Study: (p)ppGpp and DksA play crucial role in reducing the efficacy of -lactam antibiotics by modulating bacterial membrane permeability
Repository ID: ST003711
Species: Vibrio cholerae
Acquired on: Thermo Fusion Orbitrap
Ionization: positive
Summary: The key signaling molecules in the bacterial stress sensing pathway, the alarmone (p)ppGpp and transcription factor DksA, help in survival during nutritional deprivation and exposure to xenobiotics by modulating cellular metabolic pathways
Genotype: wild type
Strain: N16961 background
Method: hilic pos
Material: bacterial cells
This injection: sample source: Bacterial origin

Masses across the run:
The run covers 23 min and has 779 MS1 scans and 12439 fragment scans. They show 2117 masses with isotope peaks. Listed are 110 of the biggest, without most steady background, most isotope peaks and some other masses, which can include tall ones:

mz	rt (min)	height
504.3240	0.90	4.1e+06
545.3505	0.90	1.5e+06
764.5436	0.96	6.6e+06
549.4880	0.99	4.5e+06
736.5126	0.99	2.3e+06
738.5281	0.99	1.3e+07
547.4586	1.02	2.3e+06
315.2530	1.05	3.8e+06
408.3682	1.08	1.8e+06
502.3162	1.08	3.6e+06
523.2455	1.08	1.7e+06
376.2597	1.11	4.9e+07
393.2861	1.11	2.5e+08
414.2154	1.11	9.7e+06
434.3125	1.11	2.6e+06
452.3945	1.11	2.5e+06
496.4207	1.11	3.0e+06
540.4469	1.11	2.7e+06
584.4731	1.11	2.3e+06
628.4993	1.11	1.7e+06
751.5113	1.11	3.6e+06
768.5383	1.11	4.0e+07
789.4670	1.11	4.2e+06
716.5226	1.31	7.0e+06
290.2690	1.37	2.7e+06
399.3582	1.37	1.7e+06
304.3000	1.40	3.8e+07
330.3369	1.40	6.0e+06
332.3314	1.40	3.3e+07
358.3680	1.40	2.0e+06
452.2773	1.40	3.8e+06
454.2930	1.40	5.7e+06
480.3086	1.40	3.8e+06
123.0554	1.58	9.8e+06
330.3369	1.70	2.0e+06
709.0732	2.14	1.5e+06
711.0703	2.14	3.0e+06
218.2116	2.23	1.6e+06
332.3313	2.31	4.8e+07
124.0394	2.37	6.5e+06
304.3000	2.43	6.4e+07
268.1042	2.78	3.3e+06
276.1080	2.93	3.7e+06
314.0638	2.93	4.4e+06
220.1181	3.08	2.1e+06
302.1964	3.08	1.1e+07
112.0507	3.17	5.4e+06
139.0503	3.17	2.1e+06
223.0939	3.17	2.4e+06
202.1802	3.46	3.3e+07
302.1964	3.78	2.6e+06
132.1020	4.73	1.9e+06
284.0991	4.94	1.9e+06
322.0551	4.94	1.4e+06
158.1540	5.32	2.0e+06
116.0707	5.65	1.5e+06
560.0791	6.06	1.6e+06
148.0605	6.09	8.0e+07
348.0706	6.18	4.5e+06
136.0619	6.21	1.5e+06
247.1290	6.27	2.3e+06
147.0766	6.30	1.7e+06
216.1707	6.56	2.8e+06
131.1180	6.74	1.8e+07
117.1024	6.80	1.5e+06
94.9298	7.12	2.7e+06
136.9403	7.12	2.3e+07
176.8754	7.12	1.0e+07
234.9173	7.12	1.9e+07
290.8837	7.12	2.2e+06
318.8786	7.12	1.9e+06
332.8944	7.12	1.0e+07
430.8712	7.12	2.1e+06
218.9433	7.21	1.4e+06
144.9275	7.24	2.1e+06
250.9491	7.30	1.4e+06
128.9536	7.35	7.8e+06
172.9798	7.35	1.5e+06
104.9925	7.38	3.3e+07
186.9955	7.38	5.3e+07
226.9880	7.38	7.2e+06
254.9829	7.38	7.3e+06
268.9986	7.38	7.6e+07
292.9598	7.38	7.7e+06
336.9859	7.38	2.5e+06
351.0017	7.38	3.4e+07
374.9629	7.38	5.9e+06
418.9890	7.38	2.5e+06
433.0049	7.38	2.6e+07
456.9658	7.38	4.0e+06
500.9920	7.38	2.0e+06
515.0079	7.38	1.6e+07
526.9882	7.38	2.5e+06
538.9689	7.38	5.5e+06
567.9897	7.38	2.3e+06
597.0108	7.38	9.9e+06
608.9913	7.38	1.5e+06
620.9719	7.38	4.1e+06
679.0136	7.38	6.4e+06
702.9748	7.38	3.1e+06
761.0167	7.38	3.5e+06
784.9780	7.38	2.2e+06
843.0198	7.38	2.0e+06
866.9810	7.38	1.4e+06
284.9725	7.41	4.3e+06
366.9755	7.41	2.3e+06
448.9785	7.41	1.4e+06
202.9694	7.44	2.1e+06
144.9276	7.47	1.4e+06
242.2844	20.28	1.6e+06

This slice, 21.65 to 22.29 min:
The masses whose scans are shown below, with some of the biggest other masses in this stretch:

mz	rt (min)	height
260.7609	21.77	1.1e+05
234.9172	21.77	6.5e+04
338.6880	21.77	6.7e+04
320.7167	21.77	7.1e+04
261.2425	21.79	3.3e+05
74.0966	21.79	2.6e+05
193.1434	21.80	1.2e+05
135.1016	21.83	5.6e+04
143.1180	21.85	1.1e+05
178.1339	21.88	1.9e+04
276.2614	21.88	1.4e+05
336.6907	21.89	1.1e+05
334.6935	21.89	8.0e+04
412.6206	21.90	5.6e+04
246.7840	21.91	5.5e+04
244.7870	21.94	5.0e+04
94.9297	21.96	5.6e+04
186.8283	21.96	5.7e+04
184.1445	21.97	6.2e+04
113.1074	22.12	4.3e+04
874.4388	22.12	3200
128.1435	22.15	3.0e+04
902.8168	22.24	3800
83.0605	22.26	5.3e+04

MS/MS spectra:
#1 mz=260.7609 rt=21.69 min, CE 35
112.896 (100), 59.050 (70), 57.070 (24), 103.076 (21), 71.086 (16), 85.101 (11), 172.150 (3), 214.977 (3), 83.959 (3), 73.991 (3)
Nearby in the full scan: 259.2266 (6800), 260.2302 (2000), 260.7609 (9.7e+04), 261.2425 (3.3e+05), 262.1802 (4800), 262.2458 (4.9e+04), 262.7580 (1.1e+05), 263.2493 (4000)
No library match. Formula: undetermined. By mass alone: 59.050 C3H7O+, 57.070 C4H9+. The spectrum may be mixed.

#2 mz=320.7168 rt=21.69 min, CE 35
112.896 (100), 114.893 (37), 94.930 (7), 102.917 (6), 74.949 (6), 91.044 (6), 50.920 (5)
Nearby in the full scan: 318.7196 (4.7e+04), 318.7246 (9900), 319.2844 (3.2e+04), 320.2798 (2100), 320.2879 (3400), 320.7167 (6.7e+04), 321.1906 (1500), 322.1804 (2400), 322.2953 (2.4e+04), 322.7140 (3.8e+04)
Reads as inorganic or metal-containing ion. This scan alone may not settle the call.

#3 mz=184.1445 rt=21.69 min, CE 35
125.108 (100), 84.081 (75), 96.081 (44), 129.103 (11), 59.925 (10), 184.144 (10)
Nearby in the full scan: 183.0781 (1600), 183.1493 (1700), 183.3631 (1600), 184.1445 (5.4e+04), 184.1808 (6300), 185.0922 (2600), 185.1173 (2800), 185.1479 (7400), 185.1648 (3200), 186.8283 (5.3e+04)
Ion formula probably C9H18N3O+.

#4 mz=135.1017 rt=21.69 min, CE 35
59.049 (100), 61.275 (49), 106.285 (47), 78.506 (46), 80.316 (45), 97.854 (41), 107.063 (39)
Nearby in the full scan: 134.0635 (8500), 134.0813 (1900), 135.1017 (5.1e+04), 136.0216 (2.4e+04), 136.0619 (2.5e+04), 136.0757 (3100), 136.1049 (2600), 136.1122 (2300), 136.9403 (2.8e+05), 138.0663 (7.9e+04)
Likely formula C6H14O3 ([M+H]+, ion C6H15O3+). Much of the strong signal is not assigned to this ion.

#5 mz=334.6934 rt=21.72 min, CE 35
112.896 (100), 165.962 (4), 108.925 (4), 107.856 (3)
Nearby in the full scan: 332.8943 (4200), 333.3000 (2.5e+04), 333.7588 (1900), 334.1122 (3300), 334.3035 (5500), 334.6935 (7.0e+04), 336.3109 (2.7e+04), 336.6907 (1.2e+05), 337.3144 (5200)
Reads as inorganic or metal-containing ion.

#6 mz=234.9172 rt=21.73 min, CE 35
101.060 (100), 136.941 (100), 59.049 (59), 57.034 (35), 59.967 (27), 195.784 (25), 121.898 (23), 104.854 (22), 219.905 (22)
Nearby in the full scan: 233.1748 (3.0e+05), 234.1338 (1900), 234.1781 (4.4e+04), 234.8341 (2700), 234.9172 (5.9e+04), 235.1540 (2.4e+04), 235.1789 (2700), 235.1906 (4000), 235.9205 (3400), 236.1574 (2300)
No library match. Formula: undetermined. Precursor loses H3PO4 to 136.941. The spectrum may be mixed.

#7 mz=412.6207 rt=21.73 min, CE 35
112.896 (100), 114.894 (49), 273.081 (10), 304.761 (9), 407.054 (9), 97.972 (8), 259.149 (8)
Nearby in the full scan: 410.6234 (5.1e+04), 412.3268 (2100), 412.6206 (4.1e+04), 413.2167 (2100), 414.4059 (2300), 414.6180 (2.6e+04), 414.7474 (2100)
Reads as inorganic or metal-containing ion.

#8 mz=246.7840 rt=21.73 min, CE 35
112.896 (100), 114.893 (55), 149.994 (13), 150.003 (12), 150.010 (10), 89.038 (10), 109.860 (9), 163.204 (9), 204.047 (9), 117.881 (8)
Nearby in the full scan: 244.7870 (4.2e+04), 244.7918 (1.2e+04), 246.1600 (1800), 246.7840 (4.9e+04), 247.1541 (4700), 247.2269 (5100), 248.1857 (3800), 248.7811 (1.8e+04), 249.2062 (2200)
Reads as inorganic or metal-containing ion.

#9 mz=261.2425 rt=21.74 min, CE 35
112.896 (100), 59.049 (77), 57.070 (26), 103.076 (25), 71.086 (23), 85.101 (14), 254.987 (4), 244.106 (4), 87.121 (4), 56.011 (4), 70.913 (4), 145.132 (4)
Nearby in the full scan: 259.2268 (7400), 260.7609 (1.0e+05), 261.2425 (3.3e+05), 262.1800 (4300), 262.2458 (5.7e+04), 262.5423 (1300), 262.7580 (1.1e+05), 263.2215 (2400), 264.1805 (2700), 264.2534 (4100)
Assigned ions: 103.076 C5H11O2+, 71.086 C5H11+, 59.049 C3H7O+, 57.070 C4H9+. Likely formula C15H32O3 ([M+H]+, ion C15H33O3+). Likely class: Organooxygen compounds.
Ranked candidates for C15H32O3 [M+H]+:
1-[2-(2-methoxyethoxy)ethoxy]decane, CCCCCCCCCCOCCOCCOC 45%
not listed 55%

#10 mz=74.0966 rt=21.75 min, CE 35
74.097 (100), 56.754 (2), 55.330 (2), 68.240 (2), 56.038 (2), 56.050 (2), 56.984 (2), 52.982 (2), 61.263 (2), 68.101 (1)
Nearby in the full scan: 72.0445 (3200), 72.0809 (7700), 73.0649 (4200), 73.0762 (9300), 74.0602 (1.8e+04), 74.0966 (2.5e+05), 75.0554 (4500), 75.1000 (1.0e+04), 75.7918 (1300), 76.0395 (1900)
Ion formula probably C4H12N+. This scan alone may not settle the call.

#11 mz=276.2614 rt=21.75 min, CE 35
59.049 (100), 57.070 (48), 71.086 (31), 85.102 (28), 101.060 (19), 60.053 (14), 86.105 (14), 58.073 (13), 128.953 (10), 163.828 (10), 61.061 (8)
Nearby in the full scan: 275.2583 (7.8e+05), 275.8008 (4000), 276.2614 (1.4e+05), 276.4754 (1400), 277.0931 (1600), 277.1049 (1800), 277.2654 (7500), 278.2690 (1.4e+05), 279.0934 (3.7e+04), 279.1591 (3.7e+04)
Likely formula C16H34O3 ([M+H]+, ion C16H35O3+). What was isolated is the M+1 isotope of that ion.

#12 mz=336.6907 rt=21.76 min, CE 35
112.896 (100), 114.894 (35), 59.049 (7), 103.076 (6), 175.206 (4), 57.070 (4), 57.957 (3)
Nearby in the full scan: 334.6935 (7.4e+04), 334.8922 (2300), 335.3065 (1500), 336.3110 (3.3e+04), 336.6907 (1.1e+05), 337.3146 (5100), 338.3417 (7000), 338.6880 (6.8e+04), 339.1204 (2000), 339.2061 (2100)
Reads as inorganic or metal-containing ion.

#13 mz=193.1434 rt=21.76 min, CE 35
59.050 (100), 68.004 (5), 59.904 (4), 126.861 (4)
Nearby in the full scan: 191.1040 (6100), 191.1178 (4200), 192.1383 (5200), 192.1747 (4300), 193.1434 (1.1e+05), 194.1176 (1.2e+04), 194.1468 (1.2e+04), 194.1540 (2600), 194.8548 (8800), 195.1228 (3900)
Likely formula C9H20O4 ([M+H]+, ion C9H21O4+).

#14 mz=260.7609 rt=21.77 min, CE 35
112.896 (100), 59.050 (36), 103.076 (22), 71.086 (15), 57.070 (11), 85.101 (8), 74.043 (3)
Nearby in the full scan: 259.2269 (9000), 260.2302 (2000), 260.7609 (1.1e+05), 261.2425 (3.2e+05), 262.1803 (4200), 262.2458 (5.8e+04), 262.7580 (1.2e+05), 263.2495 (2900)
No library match. Formula: undetermined. By mass alone: 59.050 C3H7O+, 57.070 C4H9+. The spectrum may be mixed.

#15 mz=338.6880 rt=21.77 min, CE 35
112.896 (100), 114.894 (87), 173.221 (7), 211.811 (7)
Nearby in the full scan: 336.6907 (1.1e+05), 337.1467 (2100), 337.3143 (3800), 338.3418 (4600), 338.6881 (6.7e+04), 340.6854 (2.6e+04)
Reads as inorganic or metal-containing ion.

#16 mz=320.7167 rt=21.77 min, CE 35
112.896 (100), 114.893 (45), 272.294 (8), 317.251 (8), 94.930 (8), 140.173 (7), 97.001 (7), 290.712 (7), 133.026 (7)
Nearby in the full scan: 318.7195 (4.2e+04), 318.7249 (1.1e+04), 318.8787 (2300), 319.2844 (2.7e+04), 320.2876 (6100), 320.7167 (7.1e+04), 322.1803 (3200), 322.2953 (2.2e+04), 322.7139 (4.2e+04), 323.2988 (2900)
Reads as inorganic or metal-containing ion. This scan alone may not settle the call.

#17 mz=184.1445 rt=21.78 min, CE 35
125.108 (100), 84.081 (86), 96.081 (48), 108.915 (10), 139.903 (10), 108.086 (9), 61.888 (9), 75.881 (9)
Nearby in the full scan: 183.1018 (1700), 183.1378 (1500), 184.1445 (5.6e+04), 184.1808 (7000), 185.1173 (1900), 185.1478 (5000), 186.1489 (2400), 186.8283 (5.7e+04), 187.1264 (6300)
Assigned ions: 125.108 C7H13N2+, 96.081 C6H10N+, 84.081 C5H10N+. Ion formula probably C9H18N3O+.

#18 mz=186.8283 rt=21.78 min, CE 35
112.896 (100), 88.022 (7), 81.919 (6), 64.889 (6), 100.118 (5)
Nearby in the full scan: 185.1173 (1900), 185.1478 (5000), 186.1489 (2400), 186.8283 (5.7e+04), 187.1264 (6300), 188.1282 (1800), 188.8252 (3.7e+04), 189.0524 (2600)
Reads as inorganic or metal-containing ion.

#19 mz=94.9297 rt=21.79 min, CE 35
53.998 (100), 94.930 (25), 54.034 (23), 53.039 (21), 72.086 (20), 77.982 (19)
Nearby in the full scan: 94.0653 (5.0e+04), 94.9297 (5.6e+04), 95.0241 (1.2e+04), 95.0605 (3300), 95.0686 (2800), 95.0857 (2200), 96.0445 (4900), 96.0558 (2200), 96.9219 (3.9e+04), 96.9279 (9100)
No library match. Formula: undetermined.

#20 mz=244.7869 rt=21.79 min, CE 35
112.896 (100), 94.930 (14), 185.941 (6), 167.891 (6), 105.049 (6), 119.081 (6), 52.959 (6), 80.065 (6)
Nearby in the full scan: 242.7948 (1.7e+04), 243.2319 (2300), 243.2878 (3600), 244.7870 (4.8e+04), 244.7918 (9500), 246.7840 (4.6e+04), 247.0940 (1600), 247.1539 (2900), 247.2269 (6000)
Reads as inorganic or metal-containing ion.

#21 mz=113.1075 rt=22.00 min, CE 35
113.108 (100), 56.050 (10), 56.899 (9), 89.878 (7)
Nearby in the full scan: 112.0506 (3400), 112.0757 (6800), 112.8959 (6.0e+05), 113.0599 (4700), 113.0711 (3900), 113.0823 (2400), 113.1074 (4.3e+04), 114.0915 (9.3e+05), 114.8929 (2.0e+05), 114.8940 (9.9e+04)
Likely formula C6H12N2 ([M+H]+, ion C6H13N2+). The spectrum may be mixed.

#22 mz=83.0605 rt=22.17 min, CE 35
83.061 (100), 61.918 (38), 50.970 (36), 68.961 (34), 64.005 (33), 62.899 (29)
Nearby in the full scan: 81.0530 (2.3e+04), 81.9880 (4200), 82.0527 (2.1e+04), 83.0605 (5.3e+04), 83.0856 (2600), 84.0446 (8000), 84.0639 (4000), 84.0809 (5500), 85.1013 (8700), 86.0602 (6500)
Ion formula probably C4H7N2+. Much of the strong signal is not assigned to this ion.

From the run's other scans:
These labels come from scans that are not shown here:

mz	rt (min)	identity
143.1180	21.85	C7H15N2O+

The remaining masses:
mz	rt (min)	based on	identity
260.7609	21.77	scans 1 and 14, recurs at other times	not assigned (perhaps background, or a peak's tail)
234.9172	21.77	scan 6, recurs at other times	not assigned (perhaps background, or a peak's tail)
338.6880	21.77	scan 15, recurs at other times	probably an inorganic or metal-containing ion (perhaps background, or a peak's tail)
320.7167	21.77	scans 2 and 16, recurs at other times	probably an inorganic or metal-containing ion (perhaps background, or a peak's tail)
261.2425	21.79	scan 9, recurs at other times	probably C15H32O3 [M+H]+ (perhaps background, or a peak's tail)
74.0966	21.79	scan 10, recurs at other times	tentatively C4H12N+ (perhaps background, or a peak's tail)
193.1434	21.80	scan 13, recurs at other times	probably C9H20O4 [M+H]+ (perhaps background, or a peak's tail)
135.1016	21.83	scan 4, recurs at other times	probably C6H14O3 [M+H]+ (the spectrum may be mixed) (perhaps background, or a peak's tail)
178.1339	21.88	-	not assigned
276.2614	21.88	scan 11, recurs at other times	perhaps an isotope peak of C16H35O3+ (perhaps background, or a peak's tail)
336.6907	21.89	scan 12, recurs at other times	probably an inorganic or metal-containing ion (perhaps background, or a peak's tail)
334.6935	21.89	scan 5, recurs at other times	probably an inorganic or metal-containing ion (perhaps background, or a peak's tail)
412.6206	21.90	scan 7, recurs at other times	probably an inorganic or metal-containing ion (perhaps background, or a peak's tail)
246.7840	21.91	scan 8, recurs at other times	probably an inorganic or metal-containing ion (perhaps background, or a peak's tail)
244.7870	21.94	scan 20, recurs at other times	probably an inorganic or metal-containing ion (perhaps background, or a peak's tail)
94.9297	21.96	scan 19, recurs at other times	not assigned (perhaps background, or a peak's tail)
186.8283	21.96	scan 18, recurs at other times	probably an inorganic or metal-containing ion (perhaps background, or a peak's tail)
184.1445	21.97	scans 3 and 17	tentatively C9H18N3O+
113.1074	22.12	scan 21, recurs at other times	probably C6H12N2 [M+H]+ (the spectrum may be mixed) (perhaps background, or a peak's tail)
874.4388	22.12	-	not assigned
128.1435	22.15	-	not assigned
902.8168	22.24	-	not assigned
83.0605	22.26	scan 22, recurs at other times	tentatively C4H7N2+ (the spectrum may be mixed) (perhaps background, or a peak's tail)